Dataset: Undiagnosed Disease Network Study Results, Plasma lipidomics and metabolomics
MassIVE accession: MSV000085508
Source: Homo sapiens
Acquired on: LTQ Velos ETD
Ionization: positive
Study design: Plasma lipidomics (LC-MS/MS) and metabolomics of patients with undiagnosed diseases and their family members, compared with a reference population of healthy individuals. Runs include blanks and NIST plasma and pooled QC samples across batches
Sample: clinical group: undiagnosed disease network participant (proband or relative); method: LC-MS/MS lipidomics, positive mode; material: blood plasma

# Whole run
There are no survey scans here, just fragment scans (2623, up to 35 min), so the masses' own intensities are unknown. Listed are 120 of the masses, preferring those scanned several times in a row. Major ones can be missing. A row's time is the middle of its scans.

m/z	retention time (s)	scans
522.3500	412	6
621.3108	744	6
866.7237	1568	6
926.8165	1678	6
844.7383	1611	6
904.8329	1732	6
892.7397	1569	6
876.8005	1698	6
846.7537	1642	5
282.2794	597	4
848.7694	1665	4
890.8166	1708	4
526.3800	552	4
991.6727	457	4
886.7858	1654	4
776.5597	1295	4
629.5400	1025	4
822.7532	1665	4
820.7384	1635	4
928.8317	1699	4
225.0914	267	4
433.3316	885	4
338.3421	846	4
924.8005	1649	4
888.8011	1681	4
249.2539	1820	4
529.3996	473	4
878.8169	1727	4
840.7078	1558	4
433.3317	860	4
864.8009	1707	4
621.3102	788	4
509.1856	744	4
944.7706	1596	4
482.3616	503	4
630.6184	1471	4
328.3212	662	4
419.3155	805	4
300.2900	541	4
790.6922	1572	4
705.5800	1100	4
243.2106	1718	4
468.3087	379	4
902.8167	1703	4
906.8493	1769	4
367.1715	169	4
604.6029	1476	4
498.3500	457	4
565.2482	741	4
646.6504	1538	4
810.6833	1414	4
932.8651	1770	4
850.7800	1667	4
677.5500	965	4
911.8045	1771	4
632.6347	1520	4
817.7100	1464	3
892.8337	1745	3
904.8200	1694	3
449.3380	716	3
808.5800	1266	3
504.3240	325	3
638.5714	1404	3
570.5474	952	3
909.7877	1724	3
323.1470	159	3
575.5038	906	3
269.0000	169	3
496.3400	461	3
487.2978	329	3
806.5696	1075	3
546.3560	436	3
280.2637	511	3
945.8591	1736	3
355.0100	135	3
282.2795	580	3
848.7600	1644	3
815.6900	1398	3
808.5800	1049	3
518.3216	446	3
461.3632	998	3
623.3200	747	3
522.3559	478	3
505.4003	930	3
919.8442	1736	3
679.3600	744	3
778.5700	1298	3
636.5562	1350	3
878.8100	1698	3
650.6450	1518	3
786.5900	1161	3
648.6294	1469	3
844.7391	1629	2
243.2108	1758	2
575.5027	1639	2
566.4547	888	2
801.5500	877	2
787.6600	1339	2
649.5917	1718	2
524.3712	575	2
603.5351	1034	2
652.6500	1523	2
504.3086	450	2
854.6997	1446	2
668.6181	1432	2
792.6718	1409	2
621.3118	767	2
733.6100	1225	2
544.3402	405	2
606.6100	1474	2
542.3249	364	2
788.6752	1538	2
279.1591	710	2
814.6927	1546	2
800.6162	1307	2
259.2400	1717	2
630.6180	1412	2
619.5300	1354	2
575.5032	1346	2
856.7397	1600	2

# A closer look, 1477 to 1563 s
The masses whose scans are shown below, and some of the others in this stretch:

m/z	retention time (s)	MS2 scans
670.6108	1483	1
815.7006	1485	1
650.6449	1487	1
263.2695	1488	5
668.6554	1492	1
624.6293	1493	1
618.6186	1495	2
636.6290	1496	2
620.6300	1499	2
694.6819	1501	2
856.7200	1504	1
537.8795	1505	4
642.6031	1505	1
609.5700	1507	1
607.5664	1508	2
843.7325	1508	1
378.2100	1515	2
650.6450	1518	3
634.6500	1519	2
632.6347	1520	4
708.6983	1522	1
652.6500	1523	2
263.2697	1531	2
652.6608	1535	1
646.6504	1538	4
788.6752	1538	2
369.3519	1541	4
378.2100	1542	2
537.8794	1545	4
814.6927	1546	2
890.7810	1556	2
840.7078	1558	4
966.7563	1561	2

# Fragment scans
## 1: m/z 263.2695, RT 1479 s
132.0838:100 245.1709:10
Best ion formula, uncertain: C14H35N2O2+. This scan alone may not settle the call.

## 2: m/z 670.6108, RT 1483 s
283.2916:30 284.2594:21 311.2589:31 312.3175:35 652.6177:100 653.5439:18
Best ion formula, uncertain: C42H81NNaO3+. This ion alone may not settle the call.

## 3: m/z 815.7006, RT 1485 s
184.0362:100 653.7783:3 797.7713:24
Best ion formula, uncertain: C47H96N2O6P+. Confidence 0.72.
Assigned peaks: 184.0362: C4H11NO5P+

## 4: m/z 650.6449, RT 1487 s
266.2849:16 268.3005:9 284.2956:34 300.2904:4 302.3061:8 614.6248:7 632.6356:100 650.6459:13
A weak lead: Cer 42:1;O2, C42H83NO3, [M+H]+. Confidence 0.67.
Assigned peaks: 650.6459: C42H84NO3+ (precursor) | 632.6356: C42H82NO2+ loss of H2O | 614.6248: C42H80NO+ loss of 2 H2O | 302.3061: C18H40NO2+ | 284.2956: C18H38NO+ | 268.3005: C18H38N+ | 266.2849: C18H36N+

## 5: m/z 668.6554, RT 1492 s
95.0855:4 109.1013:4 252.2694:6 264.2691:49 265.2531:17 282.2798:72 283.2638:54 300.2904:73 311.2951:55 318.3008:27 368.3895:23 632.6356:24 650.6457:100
Probably Cer 42:0;O3, C42H85NO4, as [M+H]+. Confidence 0.75.
Assigned peaks: 650.6457: C42H84NO3+ loss of H2O | 632.6356: C42H82NO2+ loss of 2 H2O | 368.3895: C24H50NO+ | 318.3008: C18H40NO3+ | 311.2951: C20H39O2+ | 300.2904: C18H38NO2+ | 283.2638: C18H35O2+ | 282.2798: C18H36NO+ | 265.2531: C18H33O+ | 264.2691: C18H34N+ | 252.2694: C17H34N+ | 95.0855: C7H11+

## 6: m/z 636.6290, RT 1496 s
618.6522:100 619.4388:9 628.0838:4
Best ion formula, uncertain: C41H82NO3+. This ion alone may not settle the call. Some main peaks are unassigned, so the spectrum may be mixed.

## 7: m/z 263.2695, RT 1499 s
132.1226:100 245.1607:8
Best ion formula, uncertain: C14H35N2O2+. This scan alone may not settle the call. Some main peaks are unassigned, so the spectrum may be mixed.

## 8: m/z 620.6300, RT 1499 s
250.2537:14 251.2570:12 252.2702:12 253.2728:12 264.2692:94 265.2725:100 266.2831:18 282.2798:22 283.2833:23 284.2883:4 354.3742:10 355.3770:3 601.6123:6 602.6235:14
Likely inorganic or metal-containing ion. This scan alone may not settle the call. Confidence 0.78.

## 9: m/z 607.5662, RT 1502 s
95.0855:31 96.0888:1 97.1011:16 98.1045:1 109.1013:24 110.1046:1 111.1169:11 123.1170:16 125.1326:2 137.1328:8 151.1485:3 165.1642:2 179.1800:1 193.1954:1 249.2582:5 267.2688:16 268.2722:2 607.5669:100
Composition C39H75O4+; not identified further. Confidence 1.00. Likely class: Glycerolipids.
Assigned peaks: 607.5669: C39H75O4+ (precursor) | 267.2688: C18H35O+ | 249.2582: C18H33+ | 193.1954: C14H25+ | 179.1800: C13H23+ | 165.1642: C12H21+ | 151.1485: C11H19+ | 137.1328: C10H17+ | 125.1326: C9H17+ | 123.1170: C9H15+ | 111.1169: C8H15+ | 109.1013: C8H13+ | 97.1011: C7H13+ | 95.0855: C7H11+

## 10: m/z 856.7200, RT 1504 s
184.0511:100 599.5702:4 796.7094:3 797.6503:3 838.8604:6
Best ion formula, uncertain: C50H99NO7P+. This scan alone may not settle the call. Confidence 0.69.
Assigned peaks: 184.0511: C12H8O2+•

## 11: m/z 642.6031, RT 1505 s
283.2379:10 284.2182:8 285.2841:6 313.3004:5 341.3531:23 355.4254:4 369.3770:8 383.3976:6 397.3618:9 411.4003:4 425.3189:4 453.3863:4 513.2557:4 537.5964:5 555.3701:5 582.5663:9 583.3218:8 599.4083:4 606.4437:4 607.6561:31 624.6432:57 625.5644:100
Best ion formula, uncertain: C39H80NO5+.

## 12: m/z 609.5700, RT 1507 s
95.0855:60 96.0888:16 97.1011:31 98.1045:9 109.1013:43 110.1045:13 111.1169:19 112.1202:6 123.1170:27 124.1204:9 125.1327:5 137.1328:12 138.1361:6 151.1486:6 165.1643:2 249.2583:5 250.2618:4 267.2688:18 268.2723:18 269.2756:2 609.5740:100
Small ions: 151.1486 C11H19+, 137.1328 C10H17+, 125.1327 C9H17+, 123.1170 C9H15+, 111.1169 C8H15+, 109.1013 C8H13+, 97.1011 C7H13+, 95.0855 C7H11+. Formula candidates: C41H73N2O+ 0.14. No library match.

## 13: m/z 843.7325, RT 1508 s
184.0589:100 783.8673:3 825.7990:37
Best ion formula, uncertain: C49H100N2O6P+. This scan alone may not settle the call.

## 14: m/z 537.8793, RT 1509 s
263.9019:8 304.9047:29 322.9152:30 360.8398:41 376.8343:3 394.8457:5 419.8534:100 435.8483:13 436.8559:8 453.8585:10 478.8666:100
Likely inorganic or metal-containing ion. Confidence 0.80.

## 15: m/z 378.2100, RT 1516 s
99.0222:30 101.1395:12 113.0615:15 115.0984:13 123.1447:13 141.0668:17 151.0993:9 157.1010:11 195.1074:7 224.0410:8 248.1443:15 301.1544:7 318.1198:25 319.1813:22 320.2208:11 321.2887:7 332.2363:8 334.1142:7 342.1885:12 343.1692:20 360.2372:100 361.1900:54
Best ion formula, uncertain: C17H32NO8+. This scan alone may not settle the call.

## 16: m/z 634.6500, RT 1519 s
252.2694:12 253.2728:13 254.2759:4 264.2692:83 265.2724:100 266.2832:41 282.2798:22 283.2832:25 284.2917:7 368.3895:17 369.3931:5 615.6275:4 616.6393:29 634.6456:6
Best ion formula, uncertain: C42H84NO2+. Confidence 0.59.
Candidates for C42H83NO2 [M+H]+, with the chance of each: 0.12 N-[(E,2S,3R)-3-hydroxyoctadec-4-en-2-yl]tetracosanamide, CCCCCCCCCCCCCC=CC(O)C(C)NC(=O)CCCCCCCCCCCCCCCCCCCCCCC | 0.05 CCCCCCCCCCCCCC=CC(O)CCNC(=O)CCCCCCCCCCCCCCCCCCCCCCC (in silico) | 0.03 CCCCCCCCCCCCCC=CCC(CO)NC(=O)CCCCCCCCCCCCCCCCCCCCCCC (in silico) | 0.80 something else
Assigned peaks: 634.6456: C42H84NO2+ (precursor) | 616.6393: C42H82NO+ loss of H2O | 368.3895: C24H50NO+ | 282.2798: C18H36NO+ | 266.2832: C18H36N+ | 264.2692: C18H34N+ | 252.2694: C17H34N+

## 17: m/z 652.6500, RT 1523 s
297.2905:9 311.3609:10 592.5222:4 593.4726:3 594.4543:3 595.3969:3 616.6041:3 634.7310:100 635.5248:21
Best ion formula, uncertain: C42H84NO3+. The selected precursor is its M+2 isotope peak.

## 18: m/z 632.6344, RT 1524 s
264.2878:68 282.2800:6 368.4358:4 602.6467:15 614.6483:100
Composition C42H82NO2+; not identified further. This scan alone may not settle the call. Some main peaks are unassigned, so the spectrum may be mixed.

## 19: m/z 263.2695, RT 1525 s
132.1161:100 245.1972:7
Best ion formula, uncertain: C14H35N2O2+. This scan alone may not settle the call. Some main peaks are unassigned, so the spectrum may be mixed.

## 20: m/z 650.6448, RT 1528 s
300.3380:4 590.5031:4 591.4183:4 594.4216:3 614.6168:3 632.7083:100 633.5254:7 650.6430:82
Composition C42H84NO3+; not identified further. This scan alone may not settle the call. Some main peaks are unassigned, so the spectrum may be mixed.

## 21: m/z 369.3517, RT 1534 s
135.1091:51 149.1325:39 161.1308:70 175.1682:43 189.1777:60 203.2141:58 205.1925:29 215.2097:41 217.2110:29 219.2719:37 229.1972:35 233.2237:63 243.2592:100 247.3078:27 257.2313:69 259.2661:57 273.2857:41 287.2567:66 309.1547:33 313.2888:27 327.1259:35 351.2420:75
Composition C27H45+; not identified further. This scan alone may not settle the call.

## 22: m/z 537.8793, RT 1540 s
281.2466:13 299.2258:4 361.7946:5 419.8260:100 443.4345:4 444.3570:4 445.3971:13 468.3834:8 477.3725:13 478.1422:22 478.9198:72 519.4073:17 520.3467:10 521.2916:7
Likely inorganic or metal-containing ion. This scan alone may not settle the call. Confidence 0.78.

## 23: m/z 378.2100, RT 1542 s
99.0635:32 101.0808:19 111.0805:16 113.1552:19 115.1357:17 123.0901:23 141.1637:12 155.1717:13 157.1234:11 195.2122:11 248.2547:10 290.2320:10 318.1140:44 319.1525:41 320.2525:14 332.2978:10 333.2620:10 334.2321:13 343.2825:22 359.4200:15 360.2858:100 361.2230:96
Best ion formula, uncertain: C17H32NO8+. This scan alone may not settle the call.

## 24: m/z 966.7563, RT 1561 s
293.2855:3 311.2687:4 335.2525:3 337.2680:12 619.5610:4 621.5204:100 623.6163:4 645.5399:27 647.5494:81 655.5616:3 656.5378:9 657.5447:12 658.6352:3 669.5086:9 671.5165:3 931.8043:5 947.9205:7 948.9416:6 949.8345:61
Best ion formula, uncertain: C63H100NO6+.

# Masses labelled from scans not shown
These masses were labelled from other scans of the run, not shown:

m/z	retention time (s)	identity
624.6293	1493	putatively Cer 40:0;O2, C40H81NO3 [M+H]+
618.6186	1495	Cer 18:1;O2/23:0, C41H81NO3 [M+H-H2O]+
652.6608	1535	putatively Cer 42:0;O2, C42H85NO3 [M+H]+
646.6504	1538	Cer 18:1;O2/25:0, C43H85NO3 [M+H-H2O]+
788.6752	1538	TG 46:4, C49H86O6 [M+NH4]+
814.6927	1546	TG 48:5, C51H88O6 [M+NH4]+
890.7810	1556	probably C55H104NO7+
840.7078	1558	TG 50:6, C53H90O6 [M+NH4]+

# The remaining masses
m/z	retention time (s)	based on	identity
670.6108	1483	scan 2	tentatively C42H81NNaO3+
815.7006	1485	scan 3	tentatively C47H96N2O6P+
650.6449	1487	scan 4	tentatively Cer 42:1;O2, C42H83NO3 [M+H]+
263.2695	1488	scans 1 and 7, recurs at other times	tentatively C14H35N2O2+ (perhaps background, or a peak's tail)
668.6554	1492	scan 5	likely Cer 42:0;O3, C42H85NO4 [M+H]+
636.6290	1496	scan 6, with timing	probably [M+H]+ of the molecule that gives 618.6186 (Cer 18:1;O2/23:0)
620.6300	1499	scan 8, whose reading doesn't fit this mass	no label
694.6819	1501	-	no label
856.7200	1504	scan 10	tentatively C50H99NO7P+
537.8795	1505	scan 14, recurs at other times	probably an inorganic or metal-containing ion (perhaps background, or a peak's tail)
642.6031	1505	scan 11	tentatively C39H80NO5+
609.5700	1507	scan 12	no label
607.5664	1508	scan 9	C39H75O4+
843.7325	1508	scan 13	tentatively C49H100N2O6P+
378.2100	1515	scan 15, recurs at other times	tentatively C17H32NO8+ (perhaps background, or a peak's tail)
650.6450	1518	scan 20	probably C42H84NO3+ (the spectrum may be mixed)
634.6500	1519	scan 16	tentatively C42H84NO2+
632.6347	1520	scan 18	probably C42H82NO2+ (the spectrum may be mixed)
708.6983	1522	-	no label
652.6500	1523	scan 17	perhaps an isotope peak of C42H84NO3+
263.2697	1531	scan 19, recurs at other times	tentatively C14H35N2O2+ (the spectrum may be mixed) (perhaps background, or a peak's tail)
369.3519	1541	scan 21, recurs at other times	probably C27H45+ (perhaps background, or a peak's tail)
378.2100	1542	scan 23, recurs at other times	tentatively C17H32NO8+ (perhaps background, or a peak's tail)
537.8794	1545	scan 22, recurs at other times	probably an inorganic or metal-containing ion (perhaps background, or a peak's tail)
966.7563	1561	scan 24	tentatively C63H100NO6+

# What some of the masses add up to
- At 1495 s, 2 masses probably come from one molecule, Cer 18:1;O2/23:0 (C41H81NO3): 618.6186 [M+H-H2O]+ and 636.6290 [M+H]+.